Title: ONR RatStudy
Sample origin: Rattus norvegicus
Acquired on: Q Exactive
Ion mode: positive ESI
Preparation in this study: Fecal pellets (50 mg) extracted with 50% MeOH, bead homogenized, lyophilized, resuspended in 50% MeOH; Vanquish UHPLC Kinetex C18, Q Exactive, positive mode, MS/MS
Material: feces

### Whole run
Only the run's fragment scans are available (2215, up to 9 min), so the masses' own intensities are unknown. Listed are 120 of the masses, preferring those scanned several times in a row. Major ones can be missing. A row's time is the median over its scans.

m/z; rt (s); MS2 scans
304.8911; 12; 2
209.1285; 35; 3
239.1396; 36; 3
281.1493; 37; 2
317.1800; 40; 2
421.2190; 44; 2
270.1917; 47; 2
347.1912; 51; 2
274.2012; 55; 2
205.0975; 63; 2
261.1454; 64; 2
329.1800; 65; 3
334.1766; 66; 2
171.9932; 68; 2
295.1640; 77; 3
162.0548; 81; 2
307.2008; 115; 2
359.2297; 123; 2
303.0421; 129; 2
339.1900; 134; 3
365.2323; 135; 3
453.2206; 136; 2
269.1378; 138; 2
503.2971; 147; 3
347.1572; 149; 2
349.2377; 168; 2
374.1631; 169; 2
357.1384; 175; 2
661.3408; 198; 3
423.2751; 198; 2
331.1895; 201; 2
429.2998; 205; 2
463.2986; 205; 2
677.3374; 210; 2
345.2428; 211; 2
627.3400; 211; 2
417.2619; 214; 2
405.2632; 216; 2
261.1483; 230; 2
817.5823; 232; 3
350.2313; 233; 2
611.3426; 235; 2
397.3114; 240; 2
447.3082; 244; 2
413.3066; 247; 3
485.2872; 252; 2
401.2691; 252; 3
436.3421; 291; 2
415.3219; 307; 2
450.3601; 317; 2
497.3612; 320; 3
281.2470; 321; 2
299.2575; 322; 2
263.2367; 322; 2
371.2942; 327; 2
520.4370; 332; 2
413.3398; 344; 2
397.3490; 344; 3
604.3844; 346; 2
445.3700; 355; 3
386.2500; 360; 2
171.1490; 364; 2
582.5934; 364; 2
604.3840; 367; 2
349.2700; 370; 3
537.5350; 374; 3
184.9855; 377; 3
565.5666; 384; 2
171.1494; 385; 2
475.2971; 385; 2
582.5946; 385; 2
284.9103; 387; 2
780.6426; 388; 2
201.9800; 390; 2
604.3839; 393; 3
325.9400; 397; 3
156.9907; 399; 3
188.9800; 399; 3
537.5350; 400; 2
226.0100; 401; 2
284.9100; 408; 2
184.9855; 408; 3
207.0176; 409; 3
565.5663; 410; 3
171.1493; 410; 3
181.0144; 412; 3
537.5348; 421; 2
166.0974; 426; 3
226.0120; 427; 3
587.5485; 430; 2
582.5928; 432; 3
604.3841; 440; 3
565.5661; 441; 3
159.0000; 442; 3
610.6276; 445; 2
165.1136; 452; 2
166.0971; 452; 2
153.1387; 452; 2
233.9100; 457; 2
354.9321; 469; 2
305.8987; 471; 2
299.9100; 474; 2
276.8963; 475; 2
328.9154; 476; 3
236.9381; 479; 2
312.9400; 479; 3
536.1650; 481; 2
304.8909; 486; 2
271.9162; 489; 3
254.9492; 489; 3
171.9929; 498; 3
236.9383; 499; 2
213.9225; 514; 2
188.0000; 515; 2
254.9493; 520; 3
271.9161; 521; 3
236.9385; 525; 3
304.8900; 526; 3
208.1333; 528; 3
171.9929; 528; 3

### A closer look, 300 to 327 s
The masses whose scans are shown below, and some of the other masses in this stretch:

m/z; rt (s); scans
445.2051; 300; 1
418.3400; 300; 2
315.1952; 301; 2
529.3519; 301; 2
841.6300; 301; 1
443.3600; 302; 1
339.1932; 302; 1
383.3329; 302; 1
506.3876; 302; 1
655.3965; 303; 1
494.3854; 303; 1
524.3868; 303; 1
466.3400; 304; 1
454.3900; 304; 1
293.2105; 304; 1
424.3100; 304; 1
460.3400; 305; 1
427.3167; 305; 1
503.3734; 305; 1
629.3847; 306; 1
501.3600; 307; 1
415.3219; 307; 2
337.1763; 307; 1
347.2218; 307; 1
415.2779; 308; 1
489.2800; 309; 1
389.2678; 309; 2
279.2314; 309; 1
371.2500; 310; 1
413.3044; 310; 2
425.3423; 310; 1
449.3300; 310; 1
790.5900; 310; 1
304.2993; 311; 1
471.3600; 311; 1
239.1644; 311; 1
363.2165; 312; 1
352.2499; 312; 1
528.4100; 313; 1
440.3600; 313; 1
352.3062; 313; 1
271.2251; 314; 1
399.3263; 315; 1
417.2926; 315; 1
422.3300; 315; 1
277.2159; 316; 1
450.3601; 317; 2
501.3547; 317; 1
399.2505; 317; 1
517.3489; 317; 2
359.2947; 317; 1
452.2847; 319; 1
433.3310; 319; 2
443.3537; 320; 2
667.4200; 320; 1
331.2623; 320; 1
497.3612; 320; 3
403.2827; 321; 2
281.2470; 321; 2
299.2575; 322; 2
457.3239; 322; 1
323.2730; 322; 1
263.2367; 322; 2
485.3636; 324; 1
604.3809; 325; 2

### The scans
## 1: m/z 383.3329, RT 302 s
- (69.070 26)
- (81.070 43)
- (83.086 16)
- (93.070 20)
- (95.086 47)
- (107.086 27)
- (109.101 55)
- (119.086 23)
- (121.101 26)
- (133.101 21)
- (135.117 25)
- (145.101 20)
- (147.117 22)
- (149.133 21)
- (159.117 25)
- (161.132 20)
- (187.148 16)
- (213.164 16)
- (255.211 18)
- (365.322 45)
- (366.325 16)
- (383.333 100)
The ion is C27H43O+. Class: Steroids and steroid derivatives.
Peak formulas, by exact mass: 69.070 C5H9+; 81.070 C6H9+; 83.086 C6H11+; 93.070 C7H9+; 95.086 C7H11+; 107.086 C8H11+; 109.101 C8H13+; 119.086 C9H11+; 133.101 C10H13+; 135.117 C10H15+; 145.101 C11H13+; 147.117 C11H15+; 149.133 C11H17+; 159.117 C12H15+; 161.132 C12H17+; 187.148 C14H19+ (loss of C13H24O); 213.164 C16H21+ (loss of C11H22O); 255.211 C19H27+ (loss of C8H16O); 365.322 C27H41+ (loss of H2O); 383.333 precursor

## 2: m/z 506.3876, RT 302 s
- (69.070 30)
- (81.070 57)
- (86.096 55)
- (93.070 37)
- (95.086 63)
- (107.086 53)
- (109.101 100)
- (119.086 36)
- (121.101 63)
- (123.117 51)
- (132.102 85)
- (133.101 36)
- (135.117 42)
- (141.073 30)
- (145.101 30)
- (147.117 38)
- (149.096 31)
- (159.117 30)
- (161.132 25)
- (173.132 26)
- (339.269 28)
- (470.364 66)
Best ion formula, uncertain: C30H52NO5+. A better scan would help confirm this.
Peak formulas, by exact mass: 69.070 C5H9+; 81.070 C6H9+; 86.096 C5H12N+; 93.070 C7H9+; 95.086 C7H11+; 107.086 C8H11+; 109.101 C8H13+; 119.086 C9H11+; 123.117 C9H15+; 132.102 C6H14NO2+; 133.101 C10H13+; 135.117 C10H15+; 145.101 C11H13+; 147.117 C11H15+; 149.096 C10H13O+; 159.117 C12H15+; 161.132 C12H17+; 173.132 C13H17+; 470.364 C30H48NO3+ (loss of 2 H2O)

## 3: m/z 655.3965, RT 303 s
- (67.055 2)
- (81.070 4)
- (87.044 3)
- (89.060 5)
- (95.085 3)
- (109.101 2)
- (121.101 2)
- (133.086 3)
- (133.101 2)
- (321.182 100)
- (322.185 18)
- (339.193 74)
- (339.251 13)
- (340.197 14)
Best ion formula, uncertain: C40H56NaO6+.
Peak formulas, by exact mass: 321.182 C20H26NaO2+

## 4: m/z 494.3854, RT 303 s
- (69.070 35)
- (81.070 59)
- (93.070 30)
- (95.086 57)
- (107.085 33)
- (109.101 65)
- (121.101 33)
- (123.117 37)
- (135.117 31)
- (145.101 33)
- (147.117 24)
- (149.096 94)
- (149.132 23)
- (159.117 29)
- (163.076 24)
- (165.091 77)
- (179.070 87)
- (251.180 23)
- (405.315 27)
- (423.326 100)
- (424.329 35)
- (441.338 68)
Low-mass fragments fit 159.117 C12H15+, 149.132 C11H17+, 147.117 C11H15+, 145.101 C11H13+, 135.117 C10H15+, 123.117 C9H15+, 109.101 C8H13+, 107.085 C8H11+, 95.086 C7H11+, 93.070 C7H9+, 81.070 C6H9+, 69.070 C5H9+.

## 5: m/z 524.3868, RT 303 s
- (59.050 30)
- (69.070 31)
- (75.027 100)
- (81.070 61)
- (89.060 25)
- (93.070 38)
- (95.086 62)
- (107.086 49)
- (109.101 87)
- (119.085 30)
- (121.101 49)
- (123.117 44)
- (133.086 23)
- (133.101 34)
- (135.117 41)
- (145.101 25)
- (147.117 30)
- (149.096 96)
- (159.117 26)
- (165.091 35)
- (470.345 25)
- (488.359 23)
Low-mass fragments fit 159.117 C12H15+, 147.117 C11H15+, 145.101 C11H13+, 135.117 C10H15+, 133.101 C10H13+, 123.117 C9H15+, 119.085 C9H11+, 109.101 C8H13+, 107.086 C8H11+, 95.086 C7H11+, 93.070 C7H9+, 89.060 C4H9O2+, 81.070 C6H9+, 69.070 C5H9+, 59.050 C3H7O+.

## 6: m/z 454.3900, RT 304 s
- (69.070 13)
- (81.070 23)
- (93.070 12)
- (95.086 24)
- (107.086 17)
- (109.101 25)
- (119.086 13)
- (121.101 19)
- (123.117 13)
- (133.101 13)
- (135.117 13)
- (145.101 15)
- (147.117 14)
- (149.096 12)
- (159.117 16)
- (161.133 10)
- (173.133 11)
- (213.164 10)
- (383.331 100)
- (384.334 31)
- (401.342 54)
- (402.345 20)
5beta-cholestane-3alpha,7alpha,12alpha,26-tetrol, CC(CO)CCCC(C)C1CCC2C3C(O)CC4CC(O)CCC4(C)C3CC(O)C12C or a close isomer (C27H48O4, [M+NH4]+). Class: Steroids and steroid derivatives.
Possible structures for C27H48O4 [M+NH4]+ (probability): 5beta-cholestane-3alpha,7alpha,12alpha,26-tetrol, CC(CO)CCCC(C)C1CCC2C3C(O)CC4CC(O)CCC4(C)C3CC(O)C12C 0.41; 5beta-Cholestane-3alpha,7alpha,12alpha,23-tetrol, CC(C)CC(O)CC(C)C1CCC2C3C(O)CC4CC(O)CCC4(C)C3CC(O)C12C 0.05; Cholestane-3,7,12,25-tetrol, CC(CCCC(C)(C)O)C1CCC2C3C(O)CC4CC(O)CCC4(C)C3CC(O)C12C 0.04; 5alpha-Cholestane-3alpha,7alpha,16alpha,26-tetrol, CC(CO)CCCC(C)C1C(O)CC2C3C(O)CC4CC(O)CCC4(C)C3CCC21C 0.04; 5beta-cholestane-3alpha,7alpha,12alpha,24-tetrol, CC(C)C(O)CCC(C)C1CCC2C3C(O)CC4CC(O)CCC4(C)C3CC(O)C12C 0.03; none of these 0.43
Peak formulas, by exact mass: 69.070 C5H9+; 81.070 C6H9+; 93.070 C7H9+; 95.086 C7H11+; 107.086 C8H11+; 109.101 C8H13+; 119.086 C9H11+; 123.117 C9H15+; 133.101 C10H13+; 135.117 C10H15+; 145.101 C11H13+; 147.117 C11H15+; 149.096 C10H13O+; 159.117 C12H15+; 161.133 C12H17+; 173.133 C13H17+; 213.164 C16H21+; 383.331 C27H43O+; 401.342 C27H45O2+ (loss of 2 H2O + NH3)

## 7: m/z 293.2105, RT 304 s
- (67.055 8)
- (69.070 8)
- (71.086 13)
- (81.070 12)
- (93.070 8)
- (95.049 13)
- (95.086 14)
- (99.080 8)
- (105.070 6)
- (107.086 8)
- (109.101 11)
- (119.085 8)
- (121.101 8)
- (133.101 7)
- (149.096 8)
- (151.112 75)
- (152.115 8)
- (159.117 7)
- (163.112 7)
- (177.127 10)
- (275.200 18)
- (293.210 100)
The ion is C18H29O3+.
Peak formulas, by exact mass: 67.055 C5H7+; 69.070 C5H9+; 71.086 C5H11+; 81.070 C6H9+; 93.070 C7H9+; 95.049 C6H7O+ (loss of C12H22O2); 95.086 C7H11+ (loss of C11H18O3); 99.080 C6H11O+ (loss of C12H18O2); 105.070 C8H9+ (loss of C10H20O3); 107.086 C8H11+ (loss of C10H18O3); 109.101 C8H13+ (loss of C10H16O3); 119.085 C9H11+ (loss of C9H18O3); 133.101 C10H13+ (loss of C8H16O3); 149.096 C10H13O+ (loss of C8H16O2); 151.112 C10H15O+ (loss of C8H14O2); 159.117 C12H15+ (loss of C6H14O3); 163.112 C11H15O+ (loss of C7H14O2); 177.127 C12H17O+ (loss of C6H12O2); 275.200 C18H27O2+ (loss of H2O); 293.210 precursor

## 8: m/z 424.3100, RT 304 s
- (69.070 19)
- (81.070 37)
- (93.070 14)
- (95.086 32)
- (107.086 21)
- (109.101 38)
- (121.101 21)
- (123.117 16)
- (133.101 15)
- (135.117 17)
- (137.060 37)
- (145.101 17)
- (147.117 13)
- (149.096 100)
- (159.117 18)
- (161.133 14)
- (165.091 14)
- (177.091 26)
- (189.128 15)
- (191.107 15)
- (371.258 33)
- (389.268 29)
Low-mass fragments fit 161.133 C12H17+, 159.117 C12H15+, 147.117 C11H15+, 145.101 C11H13+, 135.117 C10H15+, 133.101 C10H13+, 123.117 C9H15+, 109.101 C8H13+, 107.086 C8H11+, 95.086 C7H11+, 93.070 C7H9+, 81.070 C6H9+, 69.070 C5H9+.

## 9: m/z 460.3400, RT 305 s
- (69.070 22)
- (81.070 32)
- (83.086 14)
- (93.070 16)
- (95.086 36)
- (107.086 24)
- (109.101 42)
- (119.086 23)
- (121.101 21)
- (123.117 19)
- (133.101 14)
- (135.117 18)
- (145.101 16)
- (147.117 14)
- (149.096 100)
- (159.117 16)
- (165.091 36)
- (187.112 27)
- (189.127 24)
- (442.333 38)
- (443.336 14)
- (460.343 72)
The ion is C28H46NO4+. A better scan would help confirm this.
Peak formulas, by exact mass: 69.070 C5H9+; 81.070 C6H9+; 83.086 C6H11+; 93.070 C7H9+; 95.086 C7H11+; 107.086 C8H11+; 109.101 C8H13+; 119.086 C9H11+; 123.117 C9H15+; 133.101 C10H13+; 135.117 C10H15+; 145.101 C11H13+; 147.117 C11H15+; 149.096 C10H13O+; 159.117 C12H15+; 165.091 C10H13O2+; 187.112 C13H15O+; 189.127 C13H17O+; 442.333 C28H44NO3+ (loss of H2O); 460.343 precursor

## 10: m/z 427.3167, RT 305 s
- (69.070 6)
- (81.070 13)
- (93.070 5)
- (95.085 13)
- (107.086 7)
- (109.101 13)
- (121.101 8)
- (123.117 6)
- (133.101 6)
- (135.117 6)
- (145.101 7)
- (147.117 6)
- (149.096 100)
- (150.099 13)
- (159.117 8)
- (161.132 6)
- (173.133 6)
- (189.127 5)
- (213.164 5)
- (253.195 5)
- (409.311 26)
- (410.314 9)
The ion is C28H43O3+.
Peak formulas, by exact mass: 69.070 C5H9+; 81.070 C6H9+; 93.070 C7H9+; 95.085 C7H11+; 107.086 C8H11+; 109.101 C8H13+; 123.117 C9H15+; 133.101 C10H13+; 135.117 C10H15+; 145.101 C11H13+; 147.117 C11H15+; 149.096 C10H13O+; 159.117 C12H15+; 161.132 C12H17+; 173.133 C13H17+; 189.127 C13H17O+; 213.164 C16H21+; 253.195 C19H25+ (loss of C9H18O3); 409.311 C28H41O2+ (loss of H2O)

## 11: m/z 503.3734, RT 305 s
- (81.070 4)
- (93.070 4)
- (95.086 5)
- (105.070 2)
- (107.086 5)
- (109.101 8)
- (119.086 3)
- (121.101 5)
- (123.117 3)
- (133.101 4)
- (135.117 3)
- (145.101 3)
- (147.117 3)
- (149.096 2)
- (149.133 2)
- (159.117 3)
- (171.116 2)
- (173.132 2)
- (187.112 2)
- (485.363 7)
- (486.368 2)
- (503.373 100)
The ion is C31H51O5+.
Peak formulas, by exact mass: 81.070 C6H9+; 93.070 C7H9+; 95.086 C7H11+; 105.070 C8H9+; 107.086 C8H11+; 109.101 C8H13+; 119.086 C9H11+; 123.117 C9H15+; 133.101 C10H13+; 135.117 C10H15+; 145.101 C11H13+; 147.117 C11H15+; 149.096 C10H13O+; 149.133 C11H17+; 159.117 C12H15+; 171.116 C13H15+; 173.132 C13H17+; 187.112 C13H15O+; 485.363 C31H49O4+ (loss of H2O); 503.373 precursor

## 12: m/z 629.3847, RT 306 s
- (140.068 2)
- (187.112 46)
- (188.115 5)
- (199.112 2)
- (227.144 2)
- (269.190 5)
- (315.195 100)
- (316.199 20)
The ion is C40H53O6+. Class: Prenol lipids.
Peak formulas, by exact mass: 187.112 C13H15O+; 269.190 C19H25O+; 315.195 C20H27O3+

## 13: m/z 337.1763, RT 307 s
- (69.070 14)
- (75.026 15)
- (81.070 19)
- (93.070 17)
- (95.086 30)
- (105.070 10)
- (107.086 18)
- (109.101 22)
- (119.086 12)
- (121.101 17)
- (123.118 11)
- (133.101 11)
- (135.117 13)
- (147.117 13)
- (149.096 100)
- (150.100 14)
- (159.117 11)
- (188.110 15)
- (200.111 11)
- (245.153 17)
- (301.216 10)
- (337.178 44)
Tentatively 4-Oxoretinoic acid, CC(C=CC1=C(C)C(=O)CCC1(C)C)=CC=CC(C)=CC(=O)O or a related isomer (C20H26O3, [M+Na]+). A better scan would help confirm this.
Possible structures for C20H26O3 [M+Na]+ (probability): 4-Oxoretinoic acid, CC(C=CC1=C(C)C(=O)CCC1(C)C)=CC=CC(C)=CC(=O)O 0.28; CC(C)C1=C2C3CC=C(C=O)CC(=O)C3(C)CCC2(C=O)CC1 0.04; Momilactone A, C=CC1(C)CCC2C(=CC3OC(=O)C4(C)C(=O)CCC2(C)C34)C1 0.04; DACP analog of retinoic acid, CC(=O)C1=C(C=CC(C)=CC=CC(C)=CC(=O)O)C(C)(C)CC1 0.03; none of these 0.61
Peak formulas, by exact mass: 69.070 C5H9+; 81.070 C6H9+; 93.070 C7H9+; 95.086 C7H11+; 105.070 C8H9+; 107.086 C8H11+; 109.101 C8H13+; 119.086 C9H11+; 123.118 C9H15+; 133.101 C10H13+; 135.117 C10H15+; 147.117 C11H15+ (loss of C9H11NaO3); 149.096 C10H13O+ (loss of C10H13NaO2); 159.117 C12H15+ (loss of C8H11NaO3); 245.153 C16H21O2+ (loss of C4H5NaO); 337.178 precursor

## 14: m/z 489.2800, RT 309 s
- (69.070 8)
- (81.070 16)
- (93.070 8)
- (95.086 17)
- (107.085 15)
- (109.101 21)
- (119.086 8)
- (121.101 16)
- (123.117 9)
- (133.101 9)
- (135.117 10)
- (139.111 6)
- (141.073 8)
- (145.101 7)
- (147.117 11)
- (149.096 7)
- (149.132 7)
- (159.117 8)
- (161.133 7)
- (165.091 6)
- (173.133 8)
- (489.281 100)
The ion is C21H46O10P+. This ion alone may not settle the call.
Peak formulas, by exact mass: 69.070 C5H9+; 81.070 C6H9+; 93.070 C7H9+; 95.086 C7H11+; 107.085 C8H11+; 109.101 C8H13+; 119.086 C9H11+; 123.117 C9H15+; 133.101 C10H13+; 135.117 C10H15+; 139.111 C9H15O+; 145.101 C11H13+; 147.117 C11H15+; 149.096 C10H13O+; 149.132 C11H17+; 159.117 C12H15+; 161.133 C12H17+; 165.091 C10H13O2+; 173.133 C13H17+; 489.281 precursor

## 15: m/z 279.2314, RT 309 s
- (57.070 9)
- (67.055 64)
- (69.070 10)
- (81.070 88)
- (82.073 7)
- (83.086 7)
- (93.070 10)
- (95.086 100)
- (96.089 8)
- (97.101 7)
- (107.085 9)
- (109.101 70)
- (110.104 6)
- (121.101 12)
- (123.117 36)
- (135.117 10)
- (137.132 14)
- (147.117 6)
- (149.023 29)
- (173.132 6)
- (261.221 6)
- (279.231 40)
The ion is C18H31O2+. Class: Fatty Acyls.
Peak formulas, by exact mass: 57.070 C4H9+; 67.055 C5H7+; 69.070 C5H9+; 81.070 C6H9+ (loss of C12H22O2); 83.086 C6H11+ (loss of C12H20O2); 93.070 C7H9+ (loss of C11H22O2); 95.086 C7H11+ (loss of C11H20O2); 97.101 C7H13+ (loss of C11H18O2); 107.085 C8H11+ (loss of C10H20O2); 109.101 C8H13+ (loss of C10H18O2); 123.117 C9H15+ (loss of C9H16O2); 135.117 C10H15+ (loss of C8H16O2); 137.132 C10H17+ (loss of C8H14O2); 147.117 C11H15+ (loss of C7H16O2); 261.221 C18H29O+ (loss of H2O); 279.231 precursor

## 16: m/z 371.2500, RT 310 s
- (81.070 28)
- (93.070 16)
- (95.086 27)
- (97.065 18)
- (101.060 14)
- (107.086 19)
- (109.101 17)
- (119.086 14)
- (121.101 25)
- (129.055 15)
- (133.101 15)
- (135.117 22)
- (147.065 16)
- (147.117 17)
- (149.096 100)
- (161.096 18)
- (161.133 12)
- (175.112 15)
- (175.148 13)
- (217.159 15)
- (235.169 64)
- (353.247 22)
Low-mass fragments fit 161.133 C12H17+, 147.117 C11H15+, 135.117 C10H15+, 133.101 C10H13+, 119.086 C9H11+, 109.101 C8H13+, 107.086 C8H11+, 95.086 C7H11+, 93.070 C7H9+, 81.070 C6H9+.

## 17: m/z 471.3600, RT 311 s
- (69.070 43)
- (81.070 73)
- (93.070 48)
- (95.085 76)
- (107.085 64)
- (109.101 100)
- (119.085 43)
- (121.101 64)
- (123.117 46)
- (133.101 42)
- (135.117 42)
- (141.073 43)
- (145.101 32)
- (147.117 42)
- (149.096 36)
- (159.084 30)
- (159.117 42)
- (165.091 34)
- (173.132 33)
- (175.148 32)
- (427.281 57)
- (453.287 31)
Low-mass fragments fit 173.132 C13H17+, 159.117 C12H15+, 147.117 C11H15+, 145.101 C11H13+, 135.117 C10H15+, 133.101 C10H13+, 123.117 C9H15+, 119.085 C9H11+, 109.101 C8H13+, 107.085 C8H11+, 95.085 C7H11+, 93.070 C7H9+, 81.070 C6H9+, 69.070 C5H9+. Candidate ion formulas, none certain: C26H51N2O3S+, score 0.14; C27H52O4P+, score 0.13.

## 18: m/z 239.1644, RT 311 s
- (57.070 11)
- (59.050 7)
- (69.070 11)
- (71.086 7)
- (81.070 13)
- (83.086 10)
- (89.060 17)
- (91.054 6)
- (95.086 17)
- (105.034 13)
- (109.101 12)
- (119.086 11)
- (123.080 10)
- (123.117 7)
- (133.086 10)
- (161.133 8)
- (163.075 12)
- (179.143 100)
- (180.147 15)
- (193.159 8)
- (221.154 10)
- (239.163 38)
The ion is C14H23O3+.
Peak formulas, by exact mass: 57.070 C4H9+ (loss of C10H14O3); 59.050 C3H7O+ (loss of C11H16O2); 69.070 C5H9+ (loss of C9H14O3); 71.086 C5H11+ (loss of C9H12O3); 81.070 C6H9+ (loss of C8H14O3); 83.086 C6H11+ (loss of C8H12O3); 91.054 C7H7+ (loss of C7H16O3); 95.086 C7H11+ (loss of C7H12O3); 105.034 C7H5O+; 109.101 C8H13+ (loss of C6H10O3); 119.086 C9H11+ (loss of C5H12O3); 123.080 C8H11O+ (loss of C6H12O2); 123.117 C9H15+ (loss of C5H8O3); 161.133 C12H17+ (loss of C2H6O3); 179.143 C12H19O+ (loss of C2H4O2); 193.159 C13H21O+ (loss of CH2O2); 221.154 C14H21O2+ (loss of H2O); 239.163 precursor

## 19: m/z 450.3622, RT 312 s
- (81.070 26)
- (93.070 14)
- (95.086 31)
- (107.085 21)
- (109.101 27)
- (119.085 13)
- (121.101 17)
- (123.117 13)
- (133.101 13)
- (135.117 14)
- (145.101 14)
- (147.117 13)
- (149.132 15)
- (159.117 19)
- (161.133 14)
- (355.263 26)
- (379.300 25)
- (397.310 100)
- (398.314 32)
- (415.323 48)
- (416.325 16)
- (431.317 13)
Low-mass fragments fit 161.133 C12H17+, 159.117 C12H15+, 149.132 C11H17+, 147.117 C11H15+, 145.101 C11H13+, 135.117 C10H15+, 133.101 C10H13+, 123.117 C9H15+, 119.085 C9H11+, 109.101 C8H13+, 107.085 C8H11+, 95.086 C7H11+, 93.070 C7H9+, 81.070 C6H9+.

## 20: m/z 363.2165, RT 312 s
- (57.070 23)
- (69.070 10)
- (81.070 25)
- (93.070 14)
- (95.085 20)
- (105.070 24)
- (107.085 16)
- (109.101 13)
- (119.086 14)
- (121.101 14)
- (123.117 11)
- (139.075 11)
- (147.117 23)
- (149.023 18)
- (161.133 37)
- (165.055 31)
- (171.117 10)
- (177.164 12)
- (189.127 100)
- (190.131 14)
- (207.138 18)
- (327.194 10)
Ion C21H31O5+, likely [M+H]+ of C21H30O5; structure open.
Peak formulas, by exact mass: 57.070 C4H9+; 69.070 C5H9+; 81.070 C6H9+; 93.070 C7H9+; 95.085 C7H11+; 105.070 C8H9+; 107.085 C8H11+; 109.101 C8H13+; 119.086 C9H11+; 123.117 C9H15+; 139.075 C8H11O2+; 147.117 C11H15+; 149.023 C8H5O3+; 161.133 C12H17+; 165.055 C9H9O3+ (loss of C12H22O2); 171.117 C13H15+ (loss of C8H16O5); 177.164 C13H21+ (loss of C8H10O5); 189.127 C13H17O+ (loss of C8H14O4); 207.138 C13H19O2+ (loss of C8H12O3); 327.194 C21H27O3+ (loss of 2 H2O)

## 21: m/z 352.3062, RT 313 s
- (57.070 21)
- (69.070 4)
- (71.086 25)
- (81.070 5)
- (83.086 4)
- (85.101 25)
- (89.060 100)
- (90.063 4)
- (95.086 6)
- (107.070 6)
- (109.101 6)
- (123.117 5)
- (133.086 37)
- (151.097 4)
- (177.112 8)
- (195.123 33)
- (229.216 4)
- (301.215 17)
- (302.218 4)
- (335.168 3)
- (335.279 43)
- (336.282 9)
Ion C18H42NO5+, likely [M+NH4]+ of C18H38O5; structure open. Class: Organooxygen compounds.
Possible structures for C18H38O5 [M+NH4]+ (probability): 2-[2-[2-(2-decoxyethoxy)ethoxy]ethoxy]ethanol, CCCCCCCCCCOCCOCCOCCOCCO 0.37; 2-[2-[2-[2-(8-methylnonoxy)ethoxy]ethoxy]ethoxy]ethanol, CC(C)CCCCCCCOCCOCCOCCOCCO 0.05; none of these 0.58
Peak formulas, by exact mass: 57.070 C4H9+; 71.086 C5H11+; 81.070 C6H9+; 85.101 C6H13+; 95.086 C7H11+; 107.070 C4H11O3+; 109.101 C8H13+; 123.117 C9H15+; 151.097 C6H15O4+; 195.123 C8H19O5+ (loss of C10H23N); 335.279 C18H39O5+ (loss of NH3)

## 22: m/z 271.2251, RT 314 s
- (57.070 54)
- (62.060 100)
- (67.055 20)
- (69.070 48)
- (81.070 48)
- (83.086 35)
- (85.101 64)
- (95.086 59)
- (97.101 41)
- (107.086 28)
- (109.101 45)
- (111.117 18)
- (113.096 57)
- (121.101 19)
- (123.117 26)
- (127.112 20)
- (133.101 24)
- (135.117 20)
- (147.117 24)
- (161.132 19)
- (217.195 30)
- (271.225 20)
Ion C16H31O3+, likely [M+H]+ of C16H30O3; structure open. Class: Fatty Acyls.
Peak formulas, by exact mass: 57.070 C4H9+; 67.055 C5H7+; 69.070 C5H9+; 81.070 C6H9+ (loss of C10H22O3); 83.086 C6H11+ (loss of C10H20O3); 85.101 C6H13+ (loss of C10H18O3); 95.086 C7H11+ (loss of C9H20O3); 97.101 C7H13+ (loss of C9H18O3); 107.086 C8H11+; 109.101 C8H13+ (loss of C8H18O3); 111.117 C8H15+ (loss of C8H16O3); 113.096 C7H13O+ (loss of C9H18O2); 123.117 C9H15+ (loss of C7H16O3); 127.112 C8H15O+ (loss of C8H16O2); 133.101 C10H13+; 135.117 C10H15+; 147.117 C11H15+; 217.195 C16H25+ (loss of 3 H2O); 271.225 precursor

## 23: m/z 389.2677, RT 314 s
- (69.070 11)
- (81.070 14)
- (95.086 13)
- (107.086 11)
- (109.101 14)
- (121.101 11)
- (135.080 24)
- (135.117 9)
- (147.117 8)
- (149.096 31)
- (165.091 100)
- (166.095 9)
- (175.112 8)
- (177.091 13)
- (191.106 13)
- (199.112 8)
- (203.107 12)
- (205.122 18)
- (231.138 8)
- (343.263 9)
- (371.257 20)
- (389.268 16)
The ion is C24H37O4+. Class: Prenol lipids.
Peak formulas, by exact mass: 69.070 C5H9+; 81.070 C6H9+; 95.086 C7H11+; 107.086 C8H11+; 109.101 C8H13+; 135.080 C9H11O+; 135.117 C10H15+; 147.117 C11H15+; 149.096 C10H13O+; 165.091 C10H13O2+; 175.112 C12H15O+; 177.091 C11H13O2+; 191.106 C12H15O2+ (loss of C12H22O2); 199.112 C14H15O+ (loss of C10H22O3); 203.107 C13H15O2+ (loss of C11H22O2); 205.122 C13H17O2+ (loss of C11H20O2); 231.138 C15H19O2+ (loss of C9H18O2); 343.263 C23H35O2+ (loss of CH2O2); 371.257 C24H35O3+ (loss of H2O); 389.268 precursor

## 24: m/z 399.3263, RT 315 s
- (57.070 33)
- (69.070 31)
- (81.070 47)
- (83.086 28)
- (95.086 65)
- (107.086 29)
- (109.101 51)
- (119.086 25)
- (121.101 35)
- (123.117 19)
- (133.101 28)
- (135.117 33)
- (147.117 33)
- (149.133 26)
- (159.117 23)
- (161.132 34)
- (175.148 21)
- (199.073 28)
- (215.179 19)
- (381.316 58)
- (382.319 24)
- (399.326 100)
The ion is C27H43O2+. Class: Steroids and steroid derivatives.
Possible structures (probability): 3-hydroxy-5-cholestenoic acid, CC(CCCC(C)C1CCC2C3CC=C4CC(O)CCC4(C)C3CCC12C)C(=O)O as [M+H-H2O]+ 0.13; C=C1CCCCC1=CC=C1CCCC2(C)C1CCC2C(C)CCCC(C)C(=O)O as [M+H]+ 0.08; CC(CCCC(C)C1CCC2C3=CC=C4CCCCC4(C)C3CCC21C)C(=O)O as [M+H]+ (in silico) 0.03; none of these 0.76
Peak formulas, by exact mass: 57.070 C4H9+; 69.070 C5H9+; 81.070 C6H9+; 83.086 C6H11+; 95.086 C7H11+; 107.086 C8H11+; 109.101 C8H13+; 119.086 C9H11+; 123.117 C9H15+; 133.101 C10H13+; 135.117 C10H15+; 147.117 C11H15+; 149.133 C11H17+; 159.117 C12H15+; 161.132 C12H17+; 175.148 C13H19+; 215.179 C16H23+ (loss of C11H20O2); 381.316 C27H41O+ (loss of H2O); 399.326 precursor

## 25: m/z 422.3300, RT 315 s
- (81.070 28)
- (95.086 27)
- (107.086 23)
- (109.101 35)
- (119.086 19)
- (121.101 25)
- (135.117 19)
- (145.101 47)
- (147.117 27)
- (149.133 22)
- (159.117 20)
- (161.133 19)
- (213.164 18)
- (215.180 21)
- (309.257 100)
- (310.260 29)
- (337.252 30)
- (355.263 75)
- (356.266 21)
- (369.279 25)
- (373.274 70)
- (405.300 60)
methyl (3alpha)-3-hydroxy-12-oxocholan-24-oate, COC(=O)CCC(C)C1CCC2C3CCC4CC(O)CCC4(C)C3CC(=O)C12C or a close isomer (C25H40O4, [M+NH4]+). Class: Steroids and steroid derivatives.
Possible structures for C25H40O4 [M+NH4]+ (probability): methyl (3alpha)-3-hydroxy-12-oxocholan-24-oate, COC(=O)CCC(C)C1CCC2C3CCC4CC(O)CCC4(C)C3CC(=O)C12C 0.35; COC1CCC2(C)C(CCC3C2CC(=O)C2(C)C(C(C)CCC(=O)O)CCC32)C1 0.09; COC(=O)CCC(C)C1CCC2C3CCC4CCCCC4(C)C3C(O)C(=O)C12C 0.03; none of these 0.53
Peak formulas, by exact mass: 81.070 C6H9+; 95.086 C7H11+; 107.086 C8H11+; 109.101 C8H13+; 119.086 C9H11+; 135.117 C10H15+; 145.101 C11H13+; 147.117 C11H15+; 149.133 C11H17+; 159.117 C12H15+; 161.133 C12H17+; 213.164 C16H21+; 215.180 C16H23+; 309.257 C23H33+; 337.252 C24H33O+; 355.263 C24H35O2+; 369.279 C25H37O2+ (loss of 2 H2O + NH3); 373.274 C24H37O3+; 405.300 C25H41O4+ (loss of NH3)

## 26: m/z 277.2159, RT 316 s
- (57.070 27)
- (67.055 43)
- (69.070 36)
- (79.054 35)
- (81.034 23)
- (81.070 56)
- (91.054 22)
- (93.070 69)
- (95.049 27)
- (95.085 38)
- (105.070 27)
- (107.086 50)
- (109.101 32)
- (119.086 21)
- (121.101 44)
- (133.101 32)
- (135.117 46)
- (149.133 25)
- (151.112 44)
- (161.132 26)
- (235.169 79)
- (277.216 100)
The ion is C18H29O2+.
Peak formulas, by exact mass: 57.070 C4H9+; 67.055 C5H7+; 69.070 C5H9+; 79.054 C6H7+ (loss of C12H22O2); 81.034 C5H5O+ (loss of C13H24O); 81.070 C6H9+ (loss of C12H20O2); 91.054 C7H7+ (loss of C11H22O2); 93.070 C7H9+ (loss of C11H20O2); 95.049 C6H7O+ (loss of C12H22O); 95.085 C7H11+ (loss of C11H18O2); 105.070 C8H9+ (loss of C10H20O2); 107.086 C8H11+ (loss of C10H18O2); 109.101 C8H13+ (loss of C10H16O2); 119.086 C9H11+ (loss of C9H18O2); 133.101 C10H13+ (loss of C8H16O2); 135.117 C10H15+ (loss of C8H14O2); 149.133 C11H17+ (loss of C7H12O2); 151.112 C10H15O+ (loss of C8H14O); 161.132 C12H17+ (loss of C6H12O2); 235.169 C15H23O2+ (loss of C3H6); 277.216 precursor

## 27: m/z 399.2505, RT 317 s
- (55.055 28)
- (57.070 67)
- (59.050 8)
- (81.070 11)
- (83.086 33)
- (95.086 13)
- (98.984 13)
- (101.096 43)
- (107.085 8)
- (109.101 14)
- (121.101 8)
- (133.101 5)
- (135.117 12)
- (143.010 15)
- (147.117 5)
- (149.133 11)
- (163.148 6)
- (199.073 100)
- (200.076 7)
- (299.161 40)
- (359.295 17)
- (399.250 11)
[M+H]+ of C18H39O7P: Tri(butoxyethyl)phosphate, CCCCOCCOP(=O)(OCCOCCCC)OCCOCCCC. Class: Organic phosphoric acids and derivatives.
Possible structures for C18H39O7P [M+H]+ (probability): Tri(butoxyethyl)phosphate, CCCCOCCOP(=O)(OCCOCCCC)OCCOCCCC 0.92; none of these 0.08
Peak formulas, by exact mass: 55.055 C4H7+; 57.070 C4H9+ (*CCCC); 59.050 C3H7O+; 81.070 C6H9+; 83.086 C6H11+; 95.086 C7H11+; 98.984 H4O4P+; 101.096 C6H13O+ (*CCOCCCC); 107.085 C8H11+; 109.101 C8H13+; 133.101 C10H13+; 135.117 C10H15+; 143.010 C2H8O5P+; 147.117 C11H15+; 149.133 C11H17+; 163.148 C12H19+; 199.073 C6H16O5P+; 299.161 C12H28O6P+ (*OP(=O)(OCCOCCCC)OCCOCCCC); 399.250 precursor

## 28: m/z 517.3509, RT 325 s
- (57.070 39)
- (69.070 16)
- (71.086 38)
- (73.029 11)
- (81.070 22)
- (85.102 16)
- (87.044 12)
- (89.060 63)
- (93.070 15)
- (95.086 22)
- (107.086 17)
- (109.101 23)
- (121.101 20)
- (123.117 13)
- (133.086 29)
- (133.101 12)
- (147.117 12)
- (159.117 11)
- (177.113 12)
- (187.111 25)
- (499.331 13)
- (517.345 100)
Low-mass fragments fit 159.117 C12H15+, 147.117 C11H15+, 133.101 C10H13+, 123.117 C9H15+, 109.101 C8H13+, 107.086 C8H11+, 95.086 C7H11+, 93.070 C7H9+, 89.060 C4H9O2+, 87.044 C4H7O2+, 85.102 C6H13+, 81.070 C6H9+, 73.029 C3H5O2+, 71.086 C5H11+, 69.070 C5H9+, 57.070 C4H9+.

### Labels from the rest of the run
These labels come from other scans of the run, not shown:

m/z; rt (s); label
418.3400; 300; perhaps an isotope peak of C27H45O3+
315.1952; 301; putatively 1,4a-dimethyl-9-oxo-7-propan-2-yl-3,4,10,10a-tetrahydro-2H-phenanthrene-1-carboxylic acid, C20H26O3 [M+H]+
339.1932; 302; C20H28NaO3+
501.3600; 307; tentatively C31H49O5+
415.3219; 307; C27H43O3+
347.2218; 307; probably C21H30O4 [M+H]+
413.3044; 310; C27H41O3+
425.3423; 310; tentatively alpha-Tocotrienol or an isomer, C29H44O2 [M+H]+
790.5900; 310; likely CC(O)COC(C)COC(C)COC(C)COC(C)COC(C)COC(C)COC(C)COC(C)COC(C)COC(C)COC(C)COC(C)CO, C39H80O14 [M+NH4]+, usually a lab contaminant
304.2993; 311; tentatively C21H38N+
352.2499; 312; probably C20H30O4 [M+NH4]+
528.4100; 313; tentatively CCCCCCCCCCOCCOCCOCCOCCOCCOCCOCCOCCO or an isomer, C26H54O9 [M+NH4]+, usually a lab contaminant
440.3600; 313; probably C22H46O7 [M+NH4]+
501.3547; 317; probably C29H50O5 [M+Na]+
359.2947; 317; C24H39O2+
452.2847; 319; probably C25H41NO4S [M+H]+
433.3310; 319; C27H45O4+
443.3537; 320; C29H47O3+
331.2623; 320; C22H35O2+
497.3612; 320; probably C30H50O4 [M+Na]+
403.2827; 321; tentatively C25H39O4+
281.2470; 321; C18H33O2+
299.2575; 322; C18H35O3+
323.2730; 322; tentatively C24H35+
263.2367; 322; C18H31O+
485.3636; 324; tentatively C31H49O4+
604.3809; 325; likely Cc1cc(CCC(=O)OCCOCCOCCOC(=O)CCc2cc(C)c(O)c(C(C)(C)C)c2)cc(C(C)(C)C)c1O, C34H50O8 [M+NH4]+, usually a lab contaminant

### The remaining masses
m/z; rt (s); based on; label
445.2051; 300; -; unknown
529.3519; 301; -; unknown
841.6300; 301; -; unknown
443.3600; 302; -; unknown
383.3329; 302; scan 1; C27H43O+
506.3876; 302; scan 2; tentatively C30H52NO5+
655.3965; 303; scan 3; tentatively C40H56NaO6+
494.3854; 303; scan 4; unknown
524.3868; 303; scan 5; unknown
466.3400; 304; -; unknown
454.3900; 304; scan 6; 5beta-cholestane-3alpha,7alpha,12alpha,26-tetrol or an isomer, C27H48O4 [M+NH4]+
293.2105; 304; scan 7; C18H29O3+
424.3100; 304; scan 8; unknown
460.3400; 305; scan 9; probably C28H46NO4+
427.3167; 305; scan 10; C28H43O3+
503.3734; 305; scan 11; C31H51O5+
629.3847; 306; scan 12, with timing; probably [2M+H]+ of the molecule that gives 337.1763 (tentatively 4-Oxoretinoic acid or an isomer)
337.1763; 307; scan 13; tentatively 4-Oxoretinoic acid or an isomer, C20H26O3 [M+Na]+
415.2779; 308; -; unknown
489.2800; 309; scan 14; probably C21H46O10P+
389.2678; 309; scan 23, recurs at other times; C24H37O4+ (perhaps background, or a peak's tail)
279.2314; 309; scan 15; C18H31O2+
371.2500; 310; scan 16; unknown
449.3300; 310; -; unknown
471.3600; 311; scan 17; unknown
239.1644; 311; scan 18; C14H23O3+
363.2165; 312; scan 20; probably C21H30O5 [M+H]+
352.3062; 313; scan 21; probably C18H38O5 [M+NH4]+
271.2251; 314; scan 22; probably C16H30O3 [M+H]+
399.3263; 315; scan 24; C27H43O2+
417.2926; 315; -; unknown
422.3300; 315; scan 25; methyl (3alpha)-3-hydroxy-12-oxocholan-24-oate or an isomer, C25H40O4 [M+NH4]+
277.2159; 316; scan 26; C18H29O2+
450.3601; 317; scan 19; unknown
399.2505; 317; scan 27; Tri(butoxyethyl)phosphate, C18H39O7P [M+H]+, usually a lab contaminant
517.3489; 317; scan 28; unknown
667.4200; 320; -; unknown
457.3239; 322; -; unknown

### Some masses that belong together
- At 307 s, 2 masses probably come from one molecule, tentatively 4-Oxoretinoic acid or an isomer (C20H26O3): 337.1763 [M+Na]+ and 629.3847 [2M+H]+.